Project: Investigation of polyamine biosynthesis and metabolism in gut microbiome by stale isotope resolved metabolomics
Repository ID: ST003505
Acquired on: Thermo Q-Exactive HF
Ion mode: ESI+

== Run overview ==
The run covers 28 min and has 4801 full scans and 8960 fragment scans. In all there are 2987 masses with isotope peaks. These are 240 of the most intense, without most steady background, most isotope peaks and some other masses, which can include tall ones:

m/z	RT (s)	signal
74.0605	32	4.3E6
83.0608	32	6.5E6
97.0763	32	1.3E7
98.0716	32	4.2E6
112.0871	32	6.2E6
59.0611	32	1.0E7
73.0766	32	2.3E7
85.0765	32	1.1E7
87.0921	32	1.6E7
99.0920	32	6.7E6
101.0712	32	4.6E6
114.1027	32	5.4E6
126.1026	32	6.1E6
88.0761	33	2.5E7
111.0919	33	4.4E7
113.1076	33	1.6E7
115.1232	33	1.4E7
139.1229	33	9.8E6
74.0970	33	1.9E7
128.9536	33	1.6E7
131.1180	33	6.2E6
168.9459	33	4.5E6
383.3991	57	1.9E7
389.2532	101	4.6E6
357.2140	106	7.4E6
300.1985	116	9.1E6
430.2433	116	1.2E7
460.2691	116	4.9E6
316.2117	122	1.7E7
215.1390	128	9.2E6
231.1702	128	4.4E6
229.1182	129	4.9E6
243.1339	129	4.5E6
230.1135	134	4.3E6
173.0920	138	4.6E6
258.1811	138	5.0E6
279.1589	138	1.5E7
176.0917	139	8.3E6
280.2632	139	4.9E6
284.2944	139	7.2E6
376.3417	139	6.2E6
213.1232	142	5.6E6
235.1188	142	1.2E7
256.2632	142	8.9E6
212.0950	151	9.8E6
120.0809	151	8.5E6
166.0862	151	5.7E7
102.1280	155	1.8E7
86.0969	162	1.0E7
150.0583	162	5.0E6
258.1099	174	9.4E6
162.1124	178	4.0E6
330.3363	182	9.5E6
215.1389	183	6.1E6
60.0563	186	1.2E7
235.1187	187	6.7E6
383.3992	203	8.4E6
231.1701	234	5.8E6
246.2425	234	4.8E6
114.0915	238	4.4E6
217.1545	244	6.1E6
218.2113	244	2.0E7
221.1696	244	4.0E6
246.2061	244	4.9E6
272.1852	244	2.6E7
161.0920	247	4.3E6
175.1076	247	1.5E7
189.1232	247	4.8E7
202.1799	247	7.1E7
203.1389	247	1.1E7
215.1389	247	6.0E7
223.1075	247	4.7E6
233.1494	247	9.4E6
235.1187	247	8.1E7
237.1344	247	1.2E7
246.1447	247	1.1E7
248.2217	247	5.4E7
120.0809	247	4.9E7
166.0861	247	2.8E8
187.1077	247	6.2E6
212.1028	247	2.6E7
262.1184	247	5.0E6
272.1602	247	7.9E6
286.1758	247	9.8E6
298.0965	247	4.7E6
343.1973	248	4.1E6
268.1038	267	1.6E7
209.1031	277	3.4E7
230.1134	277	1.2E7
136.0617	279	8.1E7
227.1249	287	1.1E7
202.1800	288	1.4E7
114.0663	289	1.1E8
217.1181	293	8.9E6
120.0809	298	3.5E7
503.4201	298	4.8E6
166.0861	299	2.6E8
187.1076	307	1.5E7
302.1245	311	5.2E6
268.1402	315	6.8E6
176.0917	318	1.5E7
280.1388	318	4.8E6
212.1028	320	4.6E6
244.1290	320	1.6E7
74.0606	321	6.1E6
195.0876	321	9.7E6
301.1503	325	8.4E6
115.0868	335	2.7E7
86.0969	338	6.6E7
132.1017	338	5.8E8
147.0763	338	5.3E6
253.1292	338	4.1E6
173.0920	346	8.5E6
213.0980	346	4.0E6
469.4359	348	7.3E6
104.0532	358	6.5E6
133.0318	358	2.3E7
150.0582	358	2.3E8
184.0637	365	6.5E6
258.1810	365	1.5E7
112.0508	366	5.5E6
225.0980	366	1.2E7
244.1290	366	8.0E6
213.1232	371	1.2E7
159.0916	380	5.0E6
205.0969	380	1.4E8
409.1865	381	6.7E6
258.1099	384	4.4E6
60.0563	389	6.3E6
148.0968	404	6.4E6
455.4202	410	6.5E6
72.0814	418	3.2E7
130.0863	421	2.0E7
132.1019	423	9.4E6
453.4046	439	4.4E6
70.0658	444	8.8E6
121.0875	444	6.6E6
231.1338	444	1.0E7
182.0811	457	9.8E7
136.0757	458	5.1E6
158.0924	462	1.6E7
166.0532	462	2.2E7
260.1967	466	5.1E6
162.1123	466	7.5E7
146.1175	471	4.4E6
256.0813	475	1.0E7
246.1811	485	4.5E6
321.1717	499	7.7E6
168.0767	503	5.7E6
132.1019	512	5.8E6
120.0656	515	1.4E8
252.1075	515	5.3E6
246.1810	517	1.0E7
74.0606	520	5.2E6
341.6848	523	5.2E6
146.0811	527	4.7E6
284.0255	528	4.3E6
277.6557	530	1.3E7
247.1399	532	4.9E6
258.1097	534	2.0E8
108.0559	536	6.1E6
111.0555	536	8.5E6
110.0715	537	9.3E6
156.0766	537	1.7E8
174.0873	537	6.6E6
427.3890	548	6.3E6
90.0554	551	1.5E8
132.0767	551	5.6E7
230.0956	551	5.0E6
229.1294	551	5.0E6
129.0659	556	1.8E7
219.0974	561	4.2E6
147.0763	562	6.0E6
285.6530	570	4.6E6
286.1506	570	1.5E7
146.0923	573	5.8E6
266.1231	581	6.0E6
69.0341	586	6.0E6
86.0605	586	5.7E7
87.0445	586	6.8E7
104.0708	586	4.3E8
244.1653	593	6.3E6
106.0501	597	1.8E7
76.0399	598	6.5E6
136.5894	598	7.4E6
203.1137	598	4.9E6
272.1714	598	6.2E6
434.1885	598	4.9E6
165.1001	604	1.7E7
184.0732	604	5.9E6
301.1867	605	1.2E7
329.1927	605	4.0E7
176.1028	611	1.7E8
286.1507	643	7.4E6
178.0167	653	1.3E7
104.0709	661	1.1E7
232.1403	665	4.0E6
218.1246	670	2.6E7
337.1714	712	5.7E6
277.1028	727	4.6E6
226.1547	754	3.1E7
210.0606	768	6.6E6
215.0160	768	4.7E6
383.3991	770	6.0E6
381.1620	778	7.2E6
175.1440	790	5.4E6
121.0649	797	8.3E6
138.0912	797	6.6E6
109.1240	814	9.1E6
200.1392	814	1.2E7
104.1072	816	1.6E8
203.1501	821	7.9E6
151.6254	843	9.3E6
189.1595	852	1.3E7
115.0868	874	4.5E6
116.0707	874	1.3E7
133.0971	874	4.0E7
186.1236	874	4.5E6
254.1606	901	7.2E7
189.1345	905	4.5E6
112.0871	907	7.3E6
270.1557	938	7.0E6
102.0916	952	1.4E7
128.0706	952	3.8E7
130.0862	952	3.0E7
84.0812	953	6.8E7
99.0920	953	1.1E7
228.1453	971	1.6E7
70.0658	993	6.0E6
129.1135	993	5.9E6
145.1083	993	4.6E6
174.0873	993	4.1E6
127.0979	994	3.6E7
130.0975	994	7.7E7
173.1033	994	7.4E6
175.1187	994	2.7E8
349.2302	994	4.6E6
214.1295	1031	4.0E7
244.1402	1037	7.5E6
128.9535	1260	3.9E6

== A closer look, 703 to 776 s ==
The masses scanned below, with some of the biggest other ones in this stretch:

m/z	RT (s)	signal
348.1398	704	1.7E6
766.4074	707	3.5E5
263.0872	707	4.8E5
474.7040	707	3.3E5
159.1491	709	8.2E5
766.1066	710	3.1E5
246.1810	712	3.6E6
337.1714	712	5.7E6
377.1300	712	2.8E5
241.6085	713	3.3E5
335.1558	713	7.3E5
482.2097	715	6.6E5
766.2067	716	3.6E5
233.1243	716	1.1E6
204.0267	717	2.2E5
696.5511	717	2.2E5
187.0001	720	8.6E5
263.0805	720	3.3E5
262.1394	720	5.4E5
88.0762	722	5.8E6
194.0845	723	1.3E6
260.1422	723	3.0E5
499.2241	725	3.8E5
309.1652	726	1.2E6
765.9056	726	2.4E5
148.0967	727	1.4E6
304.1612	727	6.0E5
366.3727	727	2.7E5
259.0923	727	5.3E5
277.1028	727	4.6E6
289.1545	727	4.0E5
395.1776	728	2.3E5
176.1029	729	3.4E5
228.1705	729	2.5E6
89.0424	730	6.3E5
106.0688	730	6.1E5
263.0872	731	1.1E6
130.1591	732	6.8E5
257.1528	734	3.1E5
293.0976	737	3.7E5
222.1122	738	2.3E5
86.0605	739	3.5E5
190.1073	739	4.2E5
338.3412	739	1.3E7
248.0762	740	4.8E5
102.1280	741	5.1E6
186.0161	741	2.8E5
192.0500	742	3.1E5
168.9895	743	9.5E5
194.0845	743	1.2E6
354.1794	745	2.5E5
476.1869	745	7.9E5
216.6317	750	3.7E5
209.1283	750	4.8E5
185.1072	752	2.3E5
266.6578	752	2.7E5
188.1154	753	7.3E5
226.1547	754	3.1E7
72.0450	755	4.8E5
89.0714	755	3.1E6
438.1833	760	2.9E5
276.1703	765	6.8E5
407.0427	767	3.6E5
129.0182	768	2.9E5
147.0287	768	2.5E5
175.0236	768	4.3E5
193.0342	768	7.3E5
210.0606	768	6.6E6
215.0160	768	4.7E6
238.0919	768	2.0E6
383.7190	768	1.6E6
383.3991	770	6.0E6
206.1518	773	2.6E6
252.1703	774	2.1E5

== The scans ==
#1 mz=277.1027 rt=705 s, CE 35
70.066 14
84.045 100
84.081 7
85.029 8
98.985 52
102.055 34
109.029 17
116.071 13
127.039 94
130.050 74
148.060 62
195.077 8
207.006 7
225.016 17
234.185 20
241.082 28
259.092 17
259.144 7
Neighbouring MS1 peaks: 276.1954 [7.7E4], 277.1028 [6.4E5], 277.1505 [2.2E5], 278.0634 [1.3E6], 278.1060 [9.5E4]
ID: Tentatively .gamma.-Glutamyl-L-glutamic Acid, NC(CCC(=O)NC(CCC(=O)O)C(=O)O)C(=O)O (C10H16N2O7, [M+H]+). Confidence 0.53. Likely class: Carboxylic acids and derivatives.
Annotated peaks: 70.066 = C4H8N+; 84.045 = C4H6NO+; 84.081 = C5H10N+; 85.029 = C4H5O2+; 102.055 = C4H8NO2+; 109.029 = C6H5O2+; 116.071 = C5H10NO2+; 127.039 = C6H7O3+; 130.050 = C5H8NO3+; 148.060 = C5H10NO4+; 195.077 = C9H11N2O3+; 241.082 = C10H13N2O5+ (loss of 2 H2O)
Chance of each structure for C10H16N2O7 [M+H]+: .gamma.-Glutamyl-L-glutamic Acid, NC(CCC(=O)NC(CCC(=O)O)C(=O)O)C(=O)O, p=0.53; Glu-glu, NC(CCC(=O)O)C(=O)NC(CCC(=O)O)C(=O)O, p=0.06; not listed, p=0.41

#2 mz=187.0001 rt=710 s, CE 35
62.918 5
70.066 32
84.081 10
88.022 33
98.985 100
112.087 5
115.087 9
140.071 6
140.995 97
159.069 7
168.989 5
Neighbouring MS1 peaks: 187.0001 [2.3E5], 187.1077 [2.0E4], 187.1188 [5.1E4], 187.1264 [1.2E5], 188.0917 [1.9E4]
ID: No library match. No confident formula. Mass differences fit CH2O2 to 140.995.

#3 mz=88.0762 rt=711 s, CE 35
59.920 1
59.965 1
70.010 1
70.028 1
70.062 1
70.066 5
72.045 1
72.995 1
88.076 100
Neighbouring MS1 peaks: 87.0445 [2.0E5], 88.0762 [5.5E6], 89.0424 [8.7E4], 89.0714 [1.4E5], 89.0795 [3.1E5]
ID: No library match. No confident formula. Mass differences fit H2O to 70.066. Small ions: 72.045 C3H6NO+, 70.066 C4H8N+. Often a marker: 70.066 (proline immonium); isomers are possible.

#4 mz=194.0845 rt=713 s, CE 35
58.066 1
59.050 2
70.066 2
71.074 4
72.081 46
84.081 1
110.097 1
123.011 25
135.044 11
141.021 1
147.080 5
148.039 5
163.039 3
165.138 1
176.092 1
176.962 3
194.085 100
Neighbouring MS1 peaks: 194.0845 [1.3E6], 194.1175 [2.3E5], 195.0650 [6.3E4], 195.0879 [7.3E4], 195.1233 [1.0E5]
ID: Ion formula probably C7H16NO3S+. Confidence 0.77.
Annotated peaks: 59.050 = C3H7O+; 70.066 = C4H8N+; 72.081 = C4H10N+; 123.011 = C3H7O3S+ (loss of C4H9N); 194.085 = C7H16NO3S+ (precursor)

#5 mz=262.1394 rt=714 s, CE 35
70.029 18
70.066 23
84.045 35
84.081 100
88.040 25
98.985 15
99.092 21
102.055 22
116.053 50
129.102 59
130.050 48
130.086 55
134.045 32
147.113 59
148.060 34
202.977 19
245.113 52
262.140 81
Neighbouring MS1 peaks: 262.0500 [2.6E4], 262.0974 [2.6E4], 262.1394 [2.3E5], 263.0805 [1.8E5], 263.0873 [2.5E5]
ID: [M+H]+ of C10H19N3O5; probably Alpha-Aspartyl-lysine, NCCCCC(NC(=O)C(N)CC(=O)O)C(=O)O or a near isomer. Confidence 0.70.
Annotated peaks: 70.029 = C3H4NO+; 70.066 = C4H8N+; 84.045 = C4H6NO+; 84.081 = C5H10N+; 88.040 = C3H6NO2+; 99.092 = C5H11N2+; 102.055 = C4H8NO2+; 129.102 = C6H13N2O+; 130.050 = C5H8NO3+; 130.086 = C6H12NO2+; 134.045 = C4H8NO4+; 147.113 = C6H15N2O2+; 148.060 = C5H10NO4+; 245.113 = C10H17N2O5+ (loss of NH3); 262.140 = C10H20N3O5+ (precursor)

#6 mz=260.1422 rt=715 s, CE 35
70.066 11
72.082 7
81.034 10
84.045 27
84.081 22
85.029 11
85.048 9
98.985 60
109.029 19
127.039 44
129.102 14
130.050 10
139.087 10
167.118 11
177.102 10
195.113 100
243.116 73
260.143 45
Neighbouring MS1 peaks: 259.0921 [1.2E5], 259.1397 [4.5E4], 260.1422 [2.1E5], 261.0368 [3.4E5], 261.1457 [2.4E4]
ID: Ion formula probably C11H22N3O2S+. Confidence 0.50.
Annotated peaks: 70.066 = C4H8N+; 72.082 = C4H10N+; 81.034 = C5H5O+; 84.045 = C4H6NO+; 84.081 = C5H10N+; 85.029 = C4H5O2+; 109.029 = C6H5O2+; 129.102 = C6H13N2O+; 139.087 = C7H11N2O+; 167.118 = C9H15N2O+ (loss of C2H7NOS); 177.102 = C10H13N2O+; 195.113 = C10H15N2O2+; 243.116 = C11H19N2O2S+ (loss of NH3); 260.143 = C11H22N3O2S+ (precursor)

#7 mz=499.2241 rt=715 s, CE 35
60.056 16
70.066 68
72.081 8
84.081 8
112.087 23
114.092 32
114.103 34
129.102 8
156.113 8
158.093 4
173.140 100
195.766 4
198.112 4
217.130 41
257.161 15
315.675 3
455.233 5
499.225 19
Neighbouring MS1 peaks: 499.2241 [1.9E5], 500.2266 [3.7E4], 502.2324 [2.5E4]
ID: Ion C18H35N4O12+, likely [M+H]+ of C18H34N4O12; structure open. Confidence 0.81.
Annotated peaks: 70.066 = C4H8N+; 72.081 = C4H10N+; 84.081 = C5H10N+; 112.087 = C5H10N3+; 114.092 = C6H12NO+; 114.103 = C5H12N3+; 129.102 = C6H13N2O+; 156.113 = C7H14N3O+; 173.140 = C7H17N4O+; 217.130 = C8H17N4O3+; 257.161 = C11H21N4O3+; 499.225 = C18H35N4O12+ (precursor)

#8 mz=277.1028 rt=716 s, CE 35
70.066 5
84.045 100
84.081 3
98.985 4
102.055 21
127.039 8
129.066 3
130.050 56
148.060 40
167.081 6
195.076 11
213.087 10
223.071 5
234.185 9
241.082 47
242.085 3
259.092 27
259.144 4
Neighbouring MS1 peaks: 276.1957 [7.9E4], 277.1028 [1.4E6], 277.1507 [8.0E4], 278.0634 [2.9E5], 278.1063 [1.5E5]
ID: Tentatively Glu-glu, NC(CCC(=O)O)C(=O)NC(CCC(=O)O)C(=O)O or a related isomer (C10H16N2O7, [M+H]+). Confidence 0.64. Likely class: Carboxylic acids and derivatives.
Annotated peaks: 70.066 = C4H8N+; 84.045 = C4H6NO+; 102.055 = C4H8NO2+; 127.039 = C6H7O3+; 130.050 = C5H8NO3+; 148.060 = C5H10NO4+; 167.081 = C8H11N2O2+; 195.076 = C9H11N2O3+; 213.087 = C9H13N2O4+ (loss of CH2O2 + H2O); 223.071 = C10H11N2O4+ (loss of 3 H2O); 241.082 = C10H13N2O5+ (loss of 2 H2O); 259.092 = C10H15N2O6+ (loss of H2O)

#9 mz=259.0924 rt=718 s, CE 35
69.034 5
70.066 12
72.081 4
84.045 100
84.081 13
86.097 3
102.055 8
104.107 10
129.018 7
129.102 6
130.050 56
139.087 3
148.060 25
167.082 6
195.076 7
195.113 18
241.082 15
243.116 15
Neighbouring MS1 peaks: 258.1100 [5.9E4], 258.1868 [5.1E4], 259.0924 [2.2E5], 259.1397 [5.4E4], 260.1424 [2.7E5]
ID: This mass peaks at the same time as that of scan 1, and the two masses fit one molecule, C10H16N2O7, as [M+H]+ there and [M+H-H2O]+ here. The ion is then C10H15N2O6+.
Annotated peaks: 69.034 = C4H5O+; 70.066 = C4H8N+; 84.045 = C4H6NO+; 84.081 = C5H10N+; 102.055 = C4H8NO2+; 129.018 = C5H5O4+; 129.102 = C6H13N2O+; 130.050 = C5H8NO3+; 148.060 = C5H10NO4+; 167.082 = C8H11N2O2+ (loss of C2H4O4); 195.076 = C9H11N2O3+ (loss of CH2O2 + H2O); 241.082 = C10H13N2O5+ (loss of H2O)

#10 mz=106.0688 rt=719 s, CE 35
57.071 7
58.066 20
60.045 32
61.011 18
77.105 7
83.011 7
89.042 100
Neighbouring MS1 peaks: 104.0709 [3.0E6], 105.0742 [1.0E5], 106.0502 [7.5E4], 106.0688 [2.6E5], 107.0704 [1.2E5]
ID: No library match. No confident formula. Mass differences fit NH3 to 89.042, C2H7N to 61.011, CH4S to 58.066.

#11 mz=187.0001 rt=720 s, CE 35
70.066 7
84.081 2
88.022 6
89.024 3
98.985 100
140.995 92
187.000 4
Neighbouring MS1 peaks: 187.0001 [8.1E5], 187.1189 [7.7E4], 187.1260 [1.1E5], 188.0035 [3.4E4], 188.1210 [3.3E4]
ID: Ion formula C3H8O7P+; adduct and structure open. Confidence 1.00. Likely class: Organooxygen compounds.
Annotated peaks: 98.985 = H4O4P+ (loss of C3H4O3); 140.995 = C2H6O5P+ (loss of CH2O2); 187.000 = C3H8O7P+ (precursor)

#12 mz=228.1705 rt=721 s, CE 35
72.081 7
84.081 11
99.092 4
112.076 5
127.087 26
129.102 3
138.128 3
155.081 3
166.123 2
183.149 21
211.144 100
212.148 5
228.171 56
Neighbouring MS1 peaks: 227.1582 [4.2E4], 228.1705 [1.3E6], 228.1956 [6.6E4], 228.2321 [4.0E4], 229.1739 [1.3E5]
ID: Ion C11H22N3O2+, likely [M+H]+ of C11H21N3O2; structure open. Confidence 0.91.
Annotated peaks: 72.081 = C4H10N+; 84.081 = C5H10N+; 99.092 = C5H11N2+; 112.076 = C6H10NO+; 127.087 = C6H11N2O+; 183.149 = C10H19N2O+ (loss of CH3NO); 211.144 = C11H19N2O2+ (loss of NH3); 228.171 = C11H22N3O2+ (precursor)
Chance of each structure for C11H21N3O2 [M+H]+: 3-(4-aminobutyl)-6-propan-2-ylpiperazine-2,5-dione, CC(C)C1NC(=O)C(CCCCN)NC1=O (in silico), p=0.18; not listed, p=0.82

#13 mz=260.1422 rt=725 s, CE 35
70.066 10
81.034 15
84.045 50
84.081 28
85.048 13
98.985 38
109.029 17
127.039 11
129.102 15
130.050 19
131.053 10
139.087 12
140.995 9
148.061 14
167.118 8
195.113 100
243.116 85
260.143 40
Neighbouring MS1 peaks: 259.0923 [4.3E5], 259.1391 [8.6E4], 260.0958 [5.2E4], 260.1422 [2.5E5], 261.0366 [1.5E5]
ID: Ion formula probably C11H22N3O2S+. Confidence 0.50.
Annotated peaks: 70.066 = C4H8N+; 81.034 = C5H5O+; 84.045 = C4H6NO+; 84.081 = C5H10N+; 109.029 = C6H5O2+; 129.102 = C6H13N2O+; 131.053 = C6H11OS+; 139.087 = C7H11N2O+; 167.118 = C9H15N2O+ (loss of C2H7NOS); 195.113 = C10H15N2O2+; 243.116 = C11H19N2O2S+ (loss of NH3); 260.143 = C11H22N3O2S+ (precursor)

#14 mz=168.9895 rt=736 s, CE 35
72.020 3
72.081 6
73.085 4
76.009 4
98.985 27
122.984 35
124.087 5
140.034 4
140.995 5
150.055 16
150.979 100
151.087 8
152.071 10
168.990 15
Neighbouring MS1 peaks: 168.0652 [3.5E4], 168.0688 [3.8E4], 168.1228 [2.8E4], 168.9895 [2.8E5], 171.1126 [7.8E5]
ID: Ion C3H6O6P+, likely [M+H]+ of C3H5O6P; structure open. Confidence 0.95.
Annotated peaks: 98.985 = H4O4P+ (loss of C3H2O2); 122.984 = C2H4O4P+ (loss of CH2O2); 140.995 = C2H6O5P+ (loss of CO); 150.979 = C3H4O5P+ (loss of H2O); 168.990 = C3H6O6P+ (precursor)

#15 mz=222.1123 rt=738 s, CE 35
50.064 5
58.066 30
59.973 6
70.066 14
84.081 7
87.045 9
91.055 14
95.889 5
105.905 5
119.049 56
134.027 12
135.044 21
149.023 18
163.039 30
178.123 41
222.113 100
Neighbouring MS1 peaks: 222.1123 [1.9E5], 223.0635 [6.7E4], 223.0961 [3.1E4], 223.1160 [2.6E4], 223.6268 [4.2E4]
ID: Ion formula C12H16NO3+; adduct and structure open. Confidence 1.00.
Annotated peaks: 58.066 = C3H8N+; 70.066 = C4H8N+; 84.081 = C5H10N+; 87.045 = C4H7O2+; 91.055 = C7H7+; 119.049 = C8H7O+; 135.044 = C8H7O2+ (loss of C4H9NO); 149.023 = C8H5O3+ (loss of C4H11N); 163.039 = C9H7O3+ (loss of C3H9N); 178.123 = C11H16NO+ (loss of CO2); 222.113 = C12H16NO3+ (precursor)
Chance of each structure for C12H16NO3 [M]+: C[N+](C)(C)CC(=O)c1ccc(C(=O)O)cc1 (in silico), p=0.09; C[N+](C)(C)C(C(=O)O)C(=O)c1ccccc1 (in silico), p=0.07; not listed, p=0.84

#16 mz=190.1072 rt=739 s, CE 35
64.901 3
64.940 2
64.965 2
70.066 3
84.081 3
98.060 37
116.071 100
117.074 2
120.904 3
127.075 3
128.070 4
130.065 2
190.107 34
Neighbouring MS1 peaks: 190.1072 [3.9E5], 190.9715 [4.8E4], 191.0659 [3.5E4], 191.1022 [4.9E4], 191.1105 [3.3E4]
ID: Ion formula C8H16NO4+; adduct and structure open. Confidence 1.00. Likely class: Carboxylic acids and derivatives.
Annotated peaks: 98.060 = C5H8NO+ (loss of C3H8O3); 116.071 = C5H10NO2+ (loss of C3H6O2); 190.107 = C8H16NO4+ (precursor)

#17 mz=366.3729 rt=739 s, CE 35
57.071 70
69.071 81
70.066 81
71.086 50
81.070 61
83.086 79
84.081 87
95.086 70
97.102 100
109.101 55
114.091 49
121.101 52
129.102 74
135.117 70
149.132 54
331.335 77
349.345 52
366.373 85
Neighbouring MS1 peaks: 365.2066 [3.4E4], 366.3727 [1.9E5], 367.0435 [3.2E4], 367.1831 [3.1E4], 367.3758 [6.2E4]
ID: Ion formula C24H48NO+; adduct and structure open. Confidence 0.98.
Annotated peaks: 57.071 = C4H9+; 69.071 = C5H9+; 70.066 = C4H8N+; 71.086 = C5H11+; 81.070 = C6H9+; 83.086 = C6H11+; 84.081 = C5H10N+; 95.086 = C7H11+; 97.102 = C7H13+; 109.101 = C8H13+; 114.091 = C6H12NO+; 121.101 = C9H13+; 135.117 = C10H15+; 149.132 = C11H17+; 366.373 = C24H48NO+ (precursor)

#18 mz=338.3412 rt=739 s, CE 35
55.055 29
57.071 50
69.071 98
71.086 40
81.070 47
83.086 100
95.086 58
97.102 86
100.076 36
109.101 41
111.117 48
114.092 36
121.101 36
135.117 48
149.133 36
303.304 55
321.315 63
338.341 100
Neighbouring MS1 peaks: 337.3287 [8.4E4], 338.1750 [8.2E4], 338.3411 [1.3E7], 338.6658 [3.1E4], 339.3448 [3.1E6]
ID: Ion formula C22H44NO+; adduct and structure open. Confidence 1.00. Likely class: Fatty Acyls.
Annotated peaks: 55.055 = C4H7+; 57.071 = C4H9+; 69.071 = C5H9+; 71.086 = C5H11+; 81.070 = C6H9+; 83.086 = C6H11+; 95.086 = C7H11+; 97.102 = C7H13+; 100.076 = C5H10NO+; 109.101 = C8H13+; 111.117 = C8H15+; 114.092 = C6H12NO+; 121.101 = C9H13+; 135.117 = C10H15+; 149.133 = C11H17+; 303.304 = C22H39+ (loss of H2O + NH3); 321.315 = C22H41O+ (loss of NH3); 338.341 = C22H44NO+ (precursor)

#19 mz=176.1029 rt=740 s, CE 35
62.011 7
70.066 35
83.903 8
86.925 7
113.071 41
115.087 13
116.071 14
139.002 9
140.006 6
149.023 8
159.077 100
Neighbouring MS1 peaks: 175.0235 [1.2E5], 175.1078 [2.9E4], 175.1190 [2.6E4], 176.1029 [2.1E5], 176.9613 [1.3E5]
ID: Neutral formula C6H13N3O3 ([M+H]+); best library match Citrulline, SMILES NC(=O)NCCCC(N)C(=O)O. No standard was run, so an isomer is possible.
Annotated peaks: 70.066 = C4H8N+; 113.071 = C5H9N2O+ (loss of CH5NO2); 115.087 = C5H11N2O+ (loss of CH3NO2); 116.071 = C5H10NO2+ (*CCCC(N)C(=O)O); 159.077 = C6H11N2O3+ (loss of NH3)

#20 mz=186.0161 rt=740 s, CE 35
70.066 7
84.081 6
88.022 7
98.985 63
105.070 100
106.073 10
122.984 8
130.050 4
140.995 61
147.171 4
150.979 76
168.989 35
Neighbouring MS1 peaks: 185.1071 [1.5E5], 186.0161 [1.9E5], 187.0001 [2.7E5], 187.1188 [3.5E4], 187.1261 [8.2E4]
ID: Elutes with scan 14, and together they fit one molecule, C3H5O6P, as [M+H]+ there and [M+NH4]+ here. That would make the ion C3H9NO6P+.
Annotated peaks: 98.985 = H4O4P+ (loss of C3H5NO2); 122.984 = C2H4O4P+ (loss of CH5NO2); 140.995 = C2H6O5P+ (loss of CH3NO); 150.979 = C3H4O5P+ (loss of H2O + NH3); 168.989 = C3H6O6P+ (loss of NH3)

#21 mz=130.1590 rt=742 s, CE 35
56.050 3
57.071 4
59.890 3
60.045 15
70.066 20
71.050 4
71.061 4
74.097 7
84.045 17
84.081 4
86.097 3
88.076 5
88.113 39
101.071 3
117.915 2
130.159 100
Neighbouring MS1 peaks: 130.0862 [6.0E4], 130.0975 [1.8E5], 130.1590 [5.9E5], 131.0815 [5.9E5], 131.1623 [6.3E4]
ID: Ion formula C8H20N+; adduct and structure open.

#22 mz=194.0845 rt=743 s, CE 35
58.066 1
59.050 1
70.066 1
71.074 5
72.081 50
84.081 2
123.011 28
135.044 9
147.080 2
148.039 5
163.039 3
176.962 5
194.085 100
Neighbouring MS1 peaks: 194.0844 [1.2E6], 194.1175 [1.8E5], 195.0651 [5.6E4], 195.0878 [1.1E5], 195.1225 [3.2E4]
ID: Ion formula probably C7H16NO3S+. Confidence 0.77.
Annotated peaks: 72.081 = C4H10N+; 123.011 = C3H7O3S+ (loss of C4H9N); 194.085 = C7H16NO3S+ (precursor)

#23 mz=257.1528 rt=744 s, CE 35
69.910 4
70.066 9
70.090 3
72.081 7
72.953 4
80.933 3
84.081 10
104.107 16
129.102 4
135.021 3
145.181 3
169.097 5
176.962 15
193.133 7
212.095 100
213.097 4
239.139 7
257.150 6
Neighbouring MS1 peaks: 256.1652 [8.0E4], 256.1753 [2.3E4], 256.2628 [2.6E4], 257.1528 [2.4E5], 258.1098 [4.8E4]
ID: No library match. No confident formula. Mass differences fit C2H7N to 212.095. Small ions: 104.107 C5H14NO+, 84.081 C5H10N+, 72.081 C4H10N+, 70.066 C4H8N+. Often a marker: 104.107 (choline); isomers are possible.

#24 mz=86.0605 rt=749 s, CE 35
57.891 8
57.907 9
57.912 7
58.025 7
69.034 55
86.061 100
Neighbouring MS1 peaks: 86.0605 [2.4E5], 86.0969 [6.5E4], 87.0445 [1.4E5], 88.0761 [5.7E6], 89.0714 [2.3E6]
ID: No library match. No confident formula. Mass differences fit NH3 to 69.034. Small ions: 69.034 C4H5O+.

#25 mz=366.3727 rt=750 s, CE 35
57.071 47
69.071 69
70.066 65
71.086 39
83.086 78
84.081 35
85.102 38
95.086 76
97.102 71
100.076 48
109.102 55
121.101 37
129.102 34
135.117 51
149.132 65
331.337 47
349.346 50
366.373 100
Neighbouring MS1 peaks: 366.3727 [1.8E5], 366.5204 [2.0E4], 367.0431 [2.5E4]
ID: A weak lead: FA 24:1 amide, C24H47NO, [M+H]+. This scan alone may not settle the call. Confidence 0.55.
Annotated peaks: 57.071 = C4H9+; 69.071 = C5H9+; 70.066 = C4H8N+; 71.086 = C5H11+; 83.086 = C6H11+; 84.081 = C5H10N+; 85.102 = C6H13+; 95.086 = C7H11+; 97.102 = C7H13+; 100.076 = C5H10NO+; 109.102 = C8H13+; 121.101 = C9H13+; 135.117 = C10H15+; 149.132 = C11H17+; 331.337 = C24H43+ (loss of H2O + NH3); 349.346 = C24H45O+ (loss of NH3); 366.373 = C24H48NO+ (precursor)

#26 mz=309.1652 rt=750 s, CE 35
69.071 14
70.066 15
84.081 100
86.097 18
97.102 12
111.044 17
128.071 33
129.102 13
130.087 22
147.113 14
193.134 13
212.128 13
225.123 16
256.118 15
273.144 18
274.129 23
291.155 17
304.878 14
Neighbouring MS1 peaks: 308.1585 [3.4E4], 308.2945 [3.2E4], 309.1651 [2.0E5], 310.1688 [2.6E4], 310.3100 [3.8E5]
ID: Tentatively fructosyl-lysine, NC(CCCCNCC(=O)C(O)C(O)C(O)CO)C(=O)O (C12H24N2O7, [M+H]+). Confidence 0.63.
Annotated peaks: 69.071 = C5H9+; 70.066 = C4H8N+; 84.081 = C5H10N+; 86.097 = C5H12N+; 97.102 = C7H13+; 111.044 = C6H7O2+; 128.071 = C6H10NO2+; 129.102 = C6H13N2O+; 130.087 = C6H12NO2+; 147.113 = C6H15N2O2+; 193.134 = C11H17N2O+; 212.128 = C11H18NO3+; 225.123 = C11H17N2O3+; 256.118 = C12H18NO5+ (loss of 2 H2O + NH3); 274.129 = C12H20NO6+ (loss of H2O + NH3); 291.155 = C12H23N2O6+ (loss of H2O)
Chance of each structure for C12H24N2O7 [M+H]+: fructosyl-lysine, NC(CCCCNCC(=O)C(O)C(O)C(O)CO)C(=O)O, p=0.63; NCCCCC(NCC(=O)C(O)C(O)C(O)CO)C(=O)O, p=0.04; not listed, p=0.33

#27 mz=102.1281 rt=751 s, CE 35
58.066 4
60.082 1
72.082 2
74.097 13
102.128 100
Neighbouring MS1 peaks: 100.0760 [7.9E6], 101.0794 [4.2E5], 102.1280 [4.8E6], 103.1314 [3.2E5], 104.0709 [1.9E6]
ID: Tentatively Triethylamine, CCN(CC)CC (C6H15N, [M+H]+). Confidence 0.55. Likely class: Organonitrogen compounds.
Annotated peaks: 58.066 = C3H8N+ (loss of C3H8); 60.082 = C3H10N+ (loss of C3H6); 72.082 = C4H10N+ (loss of C2H6); 74.097 = C4H12N+ (loss of C2H4); 102.128 = C6H16N+ (precursor)
Chance of each structure for C6H15N [M+H]+: Triethylamine, CCN(CC)CC, p=0.55; not listed, p=0.45

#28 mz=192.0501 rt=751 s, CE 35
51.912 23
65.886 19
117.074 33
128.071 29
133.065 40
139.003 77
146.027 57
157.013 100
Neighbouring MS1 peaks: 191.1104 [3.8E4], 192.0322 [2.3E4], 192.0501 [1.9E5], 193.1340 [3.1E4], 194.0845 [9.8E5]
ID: [M+NH4]+ of C6H6O6, probably Aconitic acid, O=C(O)C=C(CC(=O)O)C(=O)O.

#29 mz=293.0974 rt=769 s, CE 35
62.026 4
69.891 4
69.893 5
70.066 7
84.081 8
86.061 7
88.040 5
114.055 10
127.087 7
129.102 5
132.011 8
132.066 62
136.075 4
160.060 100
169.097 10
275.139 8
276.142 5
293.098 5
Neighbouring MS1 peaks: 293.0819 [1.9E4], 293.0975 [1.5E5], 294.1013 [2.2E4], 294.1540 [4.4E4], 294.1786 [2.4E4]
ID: [M+H]+ of C10H16N2O8; probably EDTA, O=C(O)CN(CCN(CC(=O)O)CC(=O)O)CC(=O)O or a near isomer. Confidence 0.80.
Annotated peaks: 70.066 = C4H8N+; 84.081 = C5H10N+; 86.061 = C4H8NO+; 88.040 = C3H6NO2+; 114.055 = C5H8NO2+; 127.087 = C6H11N2O+; 129.102 = C6H13N2O+; 132.066 = C5H10NO3+; 136.075 = C8H10NO+; 160.060 = C6H10NO4+; 169.097 = C8H13N2O2+; 293.098 = C10H17N2O8+ (precursor)
Chance of each structure for C10H16N2O8 [M+H]+: EDTA, O=C(O)CN(CCN(CC(=O)O)CC(=O)O)CC(=O)O, p=0.45; not listed, p=0.55

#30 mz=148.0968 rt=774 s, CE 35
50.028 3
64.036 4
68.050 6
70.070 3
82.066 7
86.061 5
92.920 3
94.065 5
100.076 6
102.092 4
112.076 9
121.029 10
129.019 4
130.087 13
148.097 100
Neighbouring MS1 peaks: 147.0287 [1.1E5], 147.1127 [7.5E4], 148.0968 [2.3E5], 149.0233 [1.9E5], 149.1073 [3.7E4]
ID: Ion formula C6H14NO3+; adduct and structure open. Confidence 1.00.
Annotated peaks: 68.050 = C4H6N+; 82.066 = C5H8N+; 86.061 = C4H8NO+ (loss of C2H6O2); 94.065 = C6H8N+ (loss of 3 H2O); 100.076 = C5H10NO+ (loss of CH4O2); 102.092 = C5H12NO+ (loss of CH2O2); 112.076 = C6H10NO+ (loss of 2 H2O); 130.087 = C6H12NO2+ (loss of H2O); 148.097 = C6H14NO3+ (precursor)

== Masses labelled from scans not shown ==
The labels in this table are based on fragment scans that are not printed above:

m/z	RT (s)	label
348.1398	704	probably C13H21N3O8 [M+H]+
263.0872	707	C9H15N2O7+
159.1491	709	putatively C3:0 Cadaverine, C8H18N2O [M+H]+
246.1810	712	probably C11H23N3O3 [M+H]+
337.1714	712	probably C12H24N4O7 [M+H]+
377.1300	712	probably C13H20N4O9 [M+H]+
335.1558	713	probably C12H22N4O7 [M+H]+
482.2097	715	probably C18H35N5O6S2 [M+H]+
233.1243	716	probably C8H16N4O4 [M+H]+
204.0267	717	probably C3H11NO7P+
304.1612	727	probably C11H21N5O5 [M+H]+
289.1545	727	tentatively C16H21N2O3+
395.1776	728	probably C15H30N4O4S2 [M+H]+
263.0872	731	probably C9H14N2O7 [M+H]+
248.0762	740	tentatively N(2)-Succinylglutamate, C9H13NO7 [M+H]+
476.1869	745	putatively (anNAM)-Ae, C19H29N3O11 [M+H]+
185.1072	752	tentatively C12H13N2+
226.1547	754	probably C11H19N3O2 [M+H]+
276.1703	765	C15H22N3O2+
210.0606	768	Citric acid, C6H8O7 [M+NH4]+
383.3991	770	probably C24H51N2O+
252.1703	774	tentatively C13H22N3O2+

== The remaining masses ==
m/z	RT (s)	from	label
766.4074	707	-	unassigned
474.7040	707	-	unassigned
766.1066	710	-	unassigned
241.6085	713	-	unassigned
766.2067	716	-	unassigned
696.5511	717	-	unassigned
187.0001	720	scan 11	C3H8O7P+
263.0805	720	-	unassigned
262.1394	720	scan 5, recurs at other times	likely Alpha-Aspartyl-lysine or an isomer, C10H19N3O5 [M+H]+ (perhaps background, or a peak's tail)
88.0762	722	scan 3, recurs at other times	unassigned (perhaps background, or a peak's tail)
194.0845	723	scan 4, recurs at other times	tentatively C7H16NO3S+ (perhaps background, or a peak's tail)
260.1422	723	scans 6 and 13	tentatively C11H22N3O2S+
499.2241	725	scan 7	probably C18H34N4O12 [M+H]+
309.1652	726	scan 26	tentatively fructosyl-lysine, C12H24N2O7 [M+H]+
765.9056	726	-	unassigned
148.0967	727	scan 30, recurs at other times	C6H14NO3+ (perhaps background, or a peak's tail)
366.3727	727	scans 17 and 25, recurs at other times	tentatively FA 24:1 amide, C24H47NO [M+H]+, usually a lab contaminant (perhaps background, or a peak's tail)
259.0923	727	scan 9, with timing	probably [M+H-H2O]+ of the molecule that gives 277.1028 (tentatively .gamma.-Glutamyl-L-glutamic Acid)
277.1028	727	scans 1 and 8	tentatively .gamma.-Glutamyl-L-glutamic Acid, C10H16N2O7 [M+H]+
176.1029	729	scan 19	putatively Citrulline, C6H13N3O3 [M+H]+
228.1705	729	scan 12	probably C11H21N3O2 [M+H]+
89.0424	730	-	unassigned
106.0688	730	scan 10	unassigned
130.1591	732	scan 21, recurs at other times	probably C8H20N+ (perhaps background, or a peak's tail)
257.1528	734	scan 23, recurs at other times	unassigned (perhaps background, or a peak's tail)
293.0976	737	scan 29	likely EDTA or an isomer, C10H16N2O8 [M+H]+, usually a lab contaminant
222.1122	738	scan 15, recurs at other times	C12H16NO3+ (perhaps background, or a peak's tail)
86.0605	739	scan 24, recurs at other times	unassigned (perhaps background, or a peak's tail)
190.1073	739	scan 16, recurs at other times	C8H16NO4+ (perhaps background, or a peak's tail)
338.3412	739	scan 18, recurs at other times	C22H44NO+ (perhaps background, or a peak's tail)
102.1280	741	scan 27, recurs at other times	tentatively Triethylamine, C6H15N [M+H]+, usually a lab contaminant (perhaps background, or a peak's tail)
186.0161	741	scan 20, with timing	probably [M+NH4]+ of the molecule that gives 168.9895 (C3H5O6P)
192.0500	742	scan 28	likely Aconitic acid, C6H6O6 [M+NH4]+
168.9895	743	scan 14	probably C3H5O6P [M+H]+
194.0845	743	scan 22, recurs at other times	tentatively C7H16NO3S+ (perhaps background, or a peak's tail)
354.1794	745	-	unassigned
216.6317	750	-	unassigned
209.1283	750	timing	probably [M+H-NH3]+ of the molecule that gives 226.1547 (C11H19N3O2)
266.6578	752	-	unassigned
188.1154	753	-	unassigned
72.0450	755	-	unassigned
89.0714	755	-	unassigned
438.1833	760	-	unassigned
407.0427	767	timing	probably [2M+Na]+ of the molecule that gives 210.0606 (Citric acid)
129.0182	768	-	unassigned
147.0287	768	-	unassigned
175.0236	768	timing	probably [M+H-H2O]+ of the molecule that gives 210.0606 (Citric acid)
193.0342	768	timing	probably [M+H]+ of the molecule that gives 210.0606 (Citric acid)
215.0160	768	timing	probably [M+Na]+ of the molecule that gives 210.0606 (Citric acid)
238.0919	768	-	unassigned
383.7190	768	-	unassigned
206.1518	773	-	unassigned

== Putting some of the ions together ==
- At 727 s, 2 masses probably come from one molecule, tentatively .gamma.-Glutamyl-L-glutamic Acid (C10H16N2O7): 277.1028 [M+H]+ and 259.0923 [M+H-H2O]+.
- At 743 s, 2 masses probably come from one molecule, C3H5O6P: 168.9895 [M+H]+ and 186.0161 [M+NH4]+.
- At 754 s, 2 masses probably come from one molecule, C11H19N3O2: 226.1547 [M+H]+ and 209.1283 [M+H-NH3]+.
- At 768 s, 5 masses probably come from one molecule, Citric acid (C6H8O7): 210.0606 [M+NH4]+, 193.0342 [M+H]+, 215.0160 [M+Na]+, 175.0236 [M+H-H2O]+ and 407.0427 [2M+Na]+.